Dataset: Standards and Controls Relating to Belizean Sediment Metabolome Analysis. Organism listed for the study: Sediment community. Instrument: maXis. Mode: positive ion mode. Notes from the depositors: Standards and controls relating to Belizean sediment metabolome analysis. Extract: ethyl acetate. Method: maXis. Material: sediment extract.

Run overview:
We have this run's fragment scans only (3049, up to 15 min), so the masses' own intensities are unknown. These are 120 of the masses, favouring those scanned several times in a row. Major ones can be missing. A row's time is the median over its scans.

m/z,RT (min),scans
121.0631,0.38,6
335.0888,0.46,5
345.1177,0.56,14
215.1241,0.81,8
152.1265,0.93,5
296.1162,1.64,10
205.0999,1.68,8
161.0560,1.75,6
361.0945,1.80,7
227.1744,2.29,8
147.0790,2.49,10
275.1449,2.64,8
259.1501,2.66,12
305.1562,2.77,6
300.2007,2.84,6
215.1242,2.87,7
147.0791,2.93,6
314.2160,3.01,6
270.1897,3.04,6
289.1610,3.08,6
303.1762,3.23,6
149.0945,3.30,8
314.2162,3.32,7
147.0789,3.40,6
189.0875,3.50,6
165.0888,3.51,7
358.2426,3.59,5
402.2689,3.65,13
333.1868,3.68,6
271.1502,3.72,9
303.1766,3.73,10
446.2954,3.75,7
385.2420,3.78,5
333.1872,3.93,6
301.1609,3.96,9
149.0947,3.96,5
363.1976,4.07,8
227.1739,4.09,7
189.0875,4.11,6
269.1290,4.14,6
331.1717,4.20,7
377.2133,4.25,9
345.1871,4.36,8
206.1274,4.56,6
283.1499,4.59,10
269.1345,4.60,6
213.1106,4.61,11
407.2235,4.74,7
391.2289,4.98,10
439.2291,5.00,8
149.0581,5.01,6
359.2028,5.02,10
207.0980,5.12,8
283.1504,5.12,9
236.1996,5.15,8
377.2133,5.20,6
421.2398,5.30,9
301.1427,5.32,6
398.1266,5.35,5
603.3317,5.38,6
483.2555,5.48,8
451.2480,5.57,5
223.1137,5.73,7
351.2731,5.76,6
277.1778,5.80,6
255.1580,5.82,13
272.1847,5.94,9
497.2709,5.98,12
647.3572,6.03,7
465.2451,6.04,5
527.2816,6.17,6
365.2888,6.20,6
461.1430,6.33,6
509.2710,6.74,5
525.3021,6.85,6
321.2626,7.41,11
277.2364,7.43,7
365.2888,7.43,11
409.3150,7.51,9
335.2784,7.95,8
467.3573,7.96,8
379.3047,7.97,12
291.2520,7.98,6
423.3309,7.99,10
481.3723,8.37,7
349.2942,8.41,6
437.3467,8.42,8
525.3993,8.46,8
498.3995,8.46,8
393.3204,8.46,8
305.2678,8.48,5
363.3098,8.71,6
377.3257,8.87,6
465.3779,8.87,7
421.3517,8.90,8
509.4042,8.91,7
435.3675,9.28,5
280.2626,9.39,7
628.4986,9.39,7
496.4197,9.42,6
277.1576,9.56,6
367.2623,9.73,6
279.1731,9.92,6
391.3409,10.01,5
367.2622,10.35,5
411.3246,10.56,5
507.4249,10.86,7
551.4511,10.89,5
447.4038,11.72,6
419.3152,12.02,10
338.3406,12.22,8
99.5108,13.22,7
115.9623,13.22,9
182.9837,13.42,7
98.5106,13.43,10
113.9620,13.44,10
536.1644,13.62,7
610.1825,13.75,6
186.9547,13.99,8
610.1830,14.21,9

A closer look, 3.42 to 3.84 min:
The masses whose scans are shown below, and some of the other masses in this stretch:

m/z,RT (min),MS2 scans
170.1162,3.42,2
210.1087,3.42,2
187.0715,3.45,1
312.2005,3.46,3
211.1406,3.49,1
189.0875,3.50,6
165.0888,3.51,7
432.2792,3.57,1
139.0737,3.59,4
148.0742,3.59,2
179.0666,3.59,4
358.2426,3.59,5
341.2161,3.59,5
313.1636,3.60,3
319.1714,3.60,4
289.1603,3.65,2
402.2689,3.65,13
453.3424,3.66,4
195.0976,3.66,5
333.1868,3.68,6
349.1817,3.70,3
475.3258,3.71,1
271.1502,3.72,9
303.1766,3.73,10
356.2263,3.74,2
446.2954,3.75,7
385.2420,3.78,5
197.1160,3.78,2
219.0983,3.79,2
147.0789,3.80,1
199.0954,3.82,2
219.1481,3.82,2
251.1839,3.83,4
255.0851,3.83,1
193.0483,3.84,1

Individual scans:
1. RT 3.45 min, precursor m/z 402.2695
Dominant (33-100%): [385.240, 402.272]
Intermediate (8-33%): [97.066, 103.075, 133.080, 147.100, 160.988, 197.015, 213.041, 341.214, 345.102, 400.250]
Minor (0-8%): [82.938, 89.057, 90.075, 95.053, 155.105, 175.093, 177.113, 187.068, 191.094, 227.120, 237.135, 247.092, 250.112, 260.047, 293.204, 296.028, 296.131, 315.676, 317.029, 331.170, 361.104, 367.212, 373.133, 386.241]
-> Precursor loses NH3 to 385.240. By mass alone: 103.075 C5H11O2+. No confident formula. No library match.

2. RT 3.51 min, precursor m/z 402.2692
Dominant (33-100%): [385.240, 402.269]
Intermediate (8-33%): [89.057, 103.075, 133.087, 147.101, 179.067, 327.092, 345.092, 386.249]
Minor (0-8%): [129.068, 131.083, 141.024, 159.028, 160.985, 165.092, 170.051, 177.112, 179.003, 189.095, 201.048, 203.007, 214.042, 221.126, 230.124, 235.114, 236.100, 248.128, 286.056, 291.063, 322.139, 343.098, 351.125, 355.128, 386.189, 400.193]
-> Precursor loses NH3 to 385.240. By mass alone: 147.101 C7H15O3+, 103.075 C5H11O2+. No confident formula. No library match.

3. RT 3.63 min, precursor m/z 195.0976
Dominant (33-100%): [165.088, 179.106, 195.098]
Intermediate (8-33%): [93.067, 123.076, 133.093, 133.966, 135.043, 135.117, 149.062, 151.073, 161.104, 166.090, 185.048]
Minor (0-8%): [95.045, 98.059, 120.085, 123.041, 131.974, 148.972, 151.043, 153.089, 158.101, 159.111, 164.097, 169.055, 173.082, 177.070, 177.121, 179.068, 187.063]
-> Best ion formula, uncertain: C7H11N6O+. Possibly formed in the source.

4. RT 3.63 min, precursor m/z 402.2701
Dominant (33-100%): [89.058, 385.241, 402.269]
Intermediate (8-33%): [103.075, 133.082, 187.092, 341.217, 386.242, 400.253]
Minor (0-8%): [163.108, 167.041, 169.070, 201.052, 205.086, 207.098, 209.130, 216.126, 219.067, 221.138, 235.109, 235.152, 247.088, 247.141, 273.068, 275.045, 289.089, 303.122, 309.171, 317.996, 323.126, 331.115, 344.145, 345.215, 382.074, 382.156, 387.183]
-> Best ion formula, uncertain: C17H40NO9+. A better scan would help confirm this.
Peaks: 402.269 C17H40NO9+ precursor | 385.241 C17H37O9+ loss of NH3 | 221.138 C10H21O5+ | 169.070 C5H13O6+ | 103.075 C5H11O2+ | 89.058 C4H9O2+

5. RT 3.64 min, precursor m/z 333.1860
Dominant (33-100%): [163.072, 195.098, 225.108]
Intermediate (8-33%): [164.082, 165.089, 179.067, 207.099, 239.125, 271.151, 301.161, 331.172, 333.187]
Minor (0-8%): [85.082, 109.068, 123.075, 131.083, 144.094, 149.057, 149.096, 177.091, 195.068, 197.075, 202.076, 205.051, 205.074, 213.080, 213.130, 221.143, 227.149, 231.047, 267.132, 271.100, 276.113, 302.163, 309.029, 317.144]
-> C12H25N6O5+; most likely C12H24N6O5 as [M+H]+. No structure assigned.
Peaks: 333.187 C12H25N6O5+ precursor | 301.161 C11H21N6O4+ loss of CH4O | 227.149 C10H19N4O2+ | 163.072 C6H7N6+
Structure candidates for C12H24N6O5 [M+H]+, most likely first: COCN(COC)c1nc(NCO)nc(N(COC)COC)n1, p=0.47 | COCNc1nc(N(CO)COC)nc(N(COC)COC)n1, p=0.30 | something else, p=0.23

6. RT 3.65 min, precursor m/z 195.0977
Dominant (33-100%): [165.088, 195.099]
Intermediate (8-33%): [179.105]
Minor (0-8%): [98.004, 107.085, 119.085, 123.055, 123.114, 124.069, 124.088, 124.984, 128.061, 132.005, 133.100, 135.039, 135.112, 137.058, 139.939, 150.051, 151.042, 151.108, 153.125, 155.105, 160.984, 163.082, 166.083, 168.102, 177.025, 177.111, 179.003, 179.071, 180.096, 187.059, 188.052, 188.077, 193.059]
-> Best ion formula, uncertain: C7H11N6O+. Possibly formed in the source.
Peaks: 195.099 C7H11N6O+ precursor | 165.088 C6H9N6+ loss of CH2O

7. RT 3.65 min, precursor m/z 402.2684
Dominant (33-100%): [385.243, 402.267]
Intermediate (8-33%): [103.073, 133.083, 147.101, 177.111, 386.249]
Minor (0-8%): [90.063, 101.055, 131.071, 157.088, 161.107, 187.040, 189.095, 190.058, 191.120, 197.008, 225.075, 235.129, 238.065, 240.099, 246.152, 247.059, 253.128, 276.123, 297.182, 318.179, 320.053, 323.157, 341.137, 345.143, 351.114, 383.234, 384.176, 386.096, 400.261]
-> Composition C17H40NO9+; not identified further. A better scan would help confirm this.

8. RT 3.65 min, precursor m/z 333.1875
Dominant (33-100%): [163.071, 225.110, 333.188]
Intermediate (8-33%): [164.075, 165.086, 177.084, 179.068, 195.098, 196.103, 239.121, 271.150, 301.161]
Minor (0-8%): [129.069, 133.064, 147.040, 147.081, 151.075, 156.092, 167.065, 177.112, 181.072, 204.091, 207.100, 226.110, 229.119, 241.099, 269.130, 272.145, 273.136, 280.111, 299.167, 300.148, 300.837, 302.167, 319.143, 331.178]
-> C12H25N6O5+; most likely C12H24N6O5 as [M+H]+. No structure assigned.
Peaks: 333.188 C12H25N6O5+ precursor | 301.161 C11H21N6O4+ loss of CH4O | 271.150 C10H19N6O3+ loss of C2H6O2 | 229.119 C11H13N6+ | 225.110 C10H15N3O3+• | 195.098 C9H13N3O2+• | 165.086 C5H13N2O4+ | 163.071 C6H7N6+
Structure candidates for C12H24N6O5 [M+H]+, most likely first: COCN(COC)c1nc(NCO)nc(N(COC)COC)n1, p=0.47 | COCNc1nc(N(CO)COC)nc(N(COC)COC)n1, p=0.30 | something else, p=0.23

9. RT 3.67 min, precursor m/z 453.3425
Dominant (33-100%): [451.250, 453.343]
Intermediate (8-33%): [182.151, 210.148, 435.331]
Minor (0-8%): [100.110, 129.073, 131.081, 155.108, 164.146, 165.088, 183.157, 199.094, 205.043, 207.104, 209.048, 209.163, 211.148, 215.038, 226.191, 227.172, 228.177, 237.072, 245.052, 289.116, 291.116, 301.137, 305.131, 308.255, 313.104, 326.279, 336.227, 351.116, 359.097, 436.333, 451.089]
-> Best ion formula, uncertain: C24H45N4O4+.
Peaks: 453.343 C24H45N4O4+ precursor | 435.331 C24H43N4O3+ loss of H2O | 210.148 C12H20NO2+ | 209.163 C12H21N2O+ | 131.081 C5H11N2O2+

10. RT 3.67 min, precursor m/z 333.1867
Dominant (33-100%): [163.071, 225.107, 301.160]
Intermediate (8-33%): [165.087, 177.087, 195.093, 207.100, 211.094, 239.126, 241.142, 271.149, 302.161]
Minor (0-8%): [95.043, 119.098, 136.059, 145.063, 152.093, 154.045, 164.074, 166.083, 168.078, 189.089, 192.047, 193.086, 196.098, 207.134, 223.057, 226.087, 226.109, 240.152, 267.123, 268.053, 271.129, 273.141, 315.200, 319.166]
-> C12H25N6O5+; most likely C12H24N6O5 as [M+H]+. No structure assigned.
Peaks: 301.160 C11H21N6O4+ loss of CH4O | 271.149 C10H19N6O3+ loss of C2H6O2 | 165.087 C6H9N6+
Structure candidates for C12H24N6O5 [M+H]+, most likely first: COCN(COC)c1nc(NCO)nc(N(COC)COC)n1, p=0.47 | COCNc1nc(N(CO)COC)nc(N(COC)COC)n1, p=0.30 | something else, p=0.23

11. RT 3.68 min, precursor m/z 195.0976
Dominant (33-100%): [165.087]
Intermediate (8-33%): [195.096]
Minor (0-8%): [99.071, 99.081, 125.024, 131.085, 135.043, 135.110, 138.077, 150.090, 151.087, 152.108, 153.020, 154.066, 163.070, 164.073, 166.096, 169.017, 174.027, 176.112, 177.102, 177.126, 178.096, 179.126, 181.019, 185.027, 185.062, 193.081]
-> Best ion formula, uncertain: C7H11N6O+. Possibly formed in the source.
Peaks: 195.096 C7H11N6O+ precursor | 165.087 C6H9N6+ loss of CH2O | 138.077 C5H8N5+ loss of C2H3NO

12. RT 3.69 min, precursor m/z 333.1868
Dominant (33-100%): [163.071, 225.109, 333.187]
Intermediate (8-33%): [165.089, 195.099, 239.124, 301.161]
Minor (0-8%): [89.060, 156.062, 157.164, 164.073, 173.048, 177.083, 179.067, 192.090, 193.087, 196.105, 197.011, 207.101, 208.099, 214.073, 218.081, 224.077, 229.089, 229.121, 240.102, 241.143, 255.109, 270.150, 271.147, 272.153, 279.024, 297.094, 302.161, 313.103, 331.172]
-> C12H25N6O5+; most likely C12H24N6O5 as [M+H]+. No structure assigned.
Peaks: 333.187 C12H25N6O5+ precursor | 239.124 C9H15N6O2+ | 225.109 C10H15N3O3+• | 195.099 C9H13N3O2+• | 165.089 C8H11N3O+• | 163.071 C6H7N6+
Structure candidates for C12H24N6O5 [M+H]+, most likely first: COCN(COC)c1nc(NCO)nc(N(COC)COC)n1, p=0.47 | COCNc1nc(N(CO)COC)nc(N(COC)COC)n1, p=0.30 | something else, p=0.23

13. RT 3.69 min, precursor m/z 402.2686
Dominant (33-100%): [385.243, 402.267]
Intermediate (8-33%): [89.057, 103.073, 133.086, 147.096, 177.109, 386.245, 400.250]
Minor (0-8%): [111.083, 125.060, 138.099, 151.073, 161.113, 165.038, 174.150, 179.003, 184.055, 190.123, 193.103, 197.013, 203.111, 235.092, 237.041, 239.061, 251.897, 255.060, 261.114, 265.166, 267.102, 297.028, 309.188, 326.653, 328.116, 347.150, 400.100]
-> Best ion formula, uncertain: C17H40NO9+.

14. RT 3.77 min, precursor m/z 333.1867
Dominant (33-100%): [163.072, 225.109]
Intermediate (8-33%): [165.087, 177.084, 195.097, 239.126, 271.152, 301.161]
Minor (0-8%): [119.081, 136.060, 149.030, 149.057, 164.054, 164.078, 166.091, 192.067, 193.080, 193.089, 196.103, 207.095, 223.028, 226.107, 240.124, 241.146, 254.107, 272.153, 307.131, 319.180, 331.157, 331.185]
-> C12H25N6O5+; most likely C12H24N6O5 as [M+H]+. No structure assigned.
Peaks: 301.161 C11H21N6O4+ loss of CH4O | 225.109 C10H15N3O3+• | 195.097 C6H15N2O5+ | 165.087 C6H9N6+ | 163.072 C6H7N6+
Structure candidates for C12H24N6O5 [M+H]+, most likely first: COCN(COC)c1nc(NCO)nc(N(COC)COC)n1, p=0.47 | COCNc1nc(N(CO)COC)nc(N(COC)COC)n1, p=0.30 | something else, p=0.23

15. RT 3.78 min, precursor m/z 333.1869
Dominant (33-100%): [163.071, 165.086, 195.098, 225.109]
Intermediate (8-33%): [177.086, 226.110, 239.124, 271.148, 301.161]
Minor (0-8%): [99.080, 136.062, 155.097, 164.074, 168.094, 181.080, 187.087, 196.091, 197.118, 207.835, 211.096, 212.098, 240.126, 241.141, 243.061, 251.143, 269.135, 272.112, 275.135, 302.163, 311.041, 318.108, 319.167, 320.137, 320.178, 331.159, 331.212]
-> C12H25N6O5+; most likely C12H24N6O5 as [M+H]+. No structure assigned.
Peaks: 301.161 C11H21N6O4+ loss of CH4O | 271.148 C10H19N6O3+ loss of C2H6O2 | 239.124 C9H15N6O2+ | 225.109 C10H15N3O3+• | 196.091 C5H14N3O5+ | 181.080 C5H13N2O5+ | 177.086 C6H13N2O4+
Structure candidates for C12H24N6O5 [M+H]+, most likely first: COCN(COC)c1nc(NCO)nc(N(COC)COC)n1, p=0.47 | COCNc1nc(N(CO)COC)nc(N(COC)COC)n1, p=0.30 | something else, p=0.23

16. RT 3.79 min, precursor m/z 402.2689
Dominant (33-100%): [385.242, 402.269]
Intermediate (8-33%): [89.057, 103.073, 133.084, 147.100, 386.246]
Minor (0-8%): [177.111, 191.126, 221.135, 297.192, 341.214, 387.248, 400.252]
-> Tentatively COCCOCCOCCOCCOCCOCCOCCOCCO (C17H36O9, [M+NH4]+).
Peaks: 402.269 C17H40NO9+ precursor | 385.242 C17H37O9+ loss of NH3 | 177.111 C8H17O4+ | 147.100 C7H15O3+ | 133.084 C6H13O3+
Structure candidates for C17H36O9 [M+NH4]+, most likely first: COCCOCCOCCOCCOCCOCCOCCOCCO, p=0.53 | something else, p=0.47

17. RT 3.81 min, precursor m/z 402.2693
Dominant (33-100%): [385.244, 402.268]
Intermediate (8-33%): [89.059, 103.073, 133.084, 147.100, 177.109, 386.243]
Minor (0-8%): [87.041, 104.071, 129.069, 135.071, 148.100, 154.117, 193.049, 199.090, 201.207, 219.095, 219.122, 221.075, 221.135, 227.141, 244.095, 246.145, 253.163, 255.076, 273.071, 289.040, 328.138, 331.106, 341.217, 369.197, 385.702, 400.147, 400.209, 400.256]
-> Composition C17H40NO9+; not identified further. A better scan would help confirm this.

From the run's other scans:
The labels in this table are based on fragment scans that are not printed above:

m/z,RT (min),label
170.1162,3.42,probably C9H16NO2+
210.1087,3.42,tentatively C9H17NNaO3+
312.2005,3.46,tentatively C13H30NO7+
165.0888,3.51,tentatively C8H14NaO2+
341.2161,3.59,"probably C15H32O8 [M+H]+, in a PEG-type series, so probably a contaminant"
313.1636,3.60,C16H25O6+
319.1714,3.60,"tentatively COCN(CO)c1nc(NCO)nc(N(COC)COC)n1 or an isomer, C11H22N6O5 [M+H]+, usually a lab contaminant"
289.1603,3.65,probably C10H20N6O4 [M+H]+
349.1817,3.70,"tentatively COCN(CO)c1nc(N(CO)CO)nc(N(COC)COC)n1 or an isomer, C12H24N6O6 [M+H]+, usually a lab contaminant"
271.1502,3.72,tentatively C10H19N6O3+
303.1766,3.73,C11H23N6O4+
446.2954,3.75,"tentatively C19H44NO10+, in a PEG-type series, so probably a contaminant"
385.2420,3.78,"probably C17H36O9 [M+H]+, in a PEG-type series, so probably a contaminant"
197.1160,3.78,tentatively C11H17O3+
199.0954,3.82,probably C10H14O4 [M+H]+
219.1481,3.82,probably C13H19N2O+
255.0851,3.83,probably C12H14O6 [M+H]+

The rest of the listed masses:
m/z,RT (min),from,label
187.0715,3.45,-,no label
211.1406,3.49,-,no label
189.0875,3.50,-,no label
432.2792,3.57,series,"likely a PEG-type polymer or detergent, one of a series 44.026 Da apart in neutral mass"
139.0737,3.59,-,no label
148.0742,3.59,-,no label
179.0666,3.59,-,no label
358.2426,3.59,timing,"probably [M+NH4]+ of the molecule that gives 341.2161 (C15H32O8), in a PEG-type series, so probably a contaminant"
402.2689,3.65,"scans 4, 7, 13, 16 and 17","tentatively COCCOCCOCCOCCOCCOCCOCCOCCO, C17H36O9 [M+NH4]+, usually a lab contaminant"
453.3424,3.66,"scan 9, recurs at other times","tentatively C24H45N4O4+ (perhaps background, or a peak's tail)"
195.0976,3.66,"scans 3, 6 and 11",tentatively C7H11N6O+
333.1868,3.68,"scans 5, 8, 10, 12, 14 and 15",probably C12H24N6O5 [M+H]+
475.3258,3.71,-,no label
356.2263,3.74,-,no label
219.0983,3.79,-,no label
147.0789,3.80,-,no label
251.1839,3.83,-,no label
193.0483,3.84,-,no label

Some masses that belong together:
- At 3.59 min, 2 masses probably come from one molecule, C15H32O8, in a PEG-type series, so probably a contaminant: 341.2161 [M+H]+ and 358.2426 [M+NH4]+.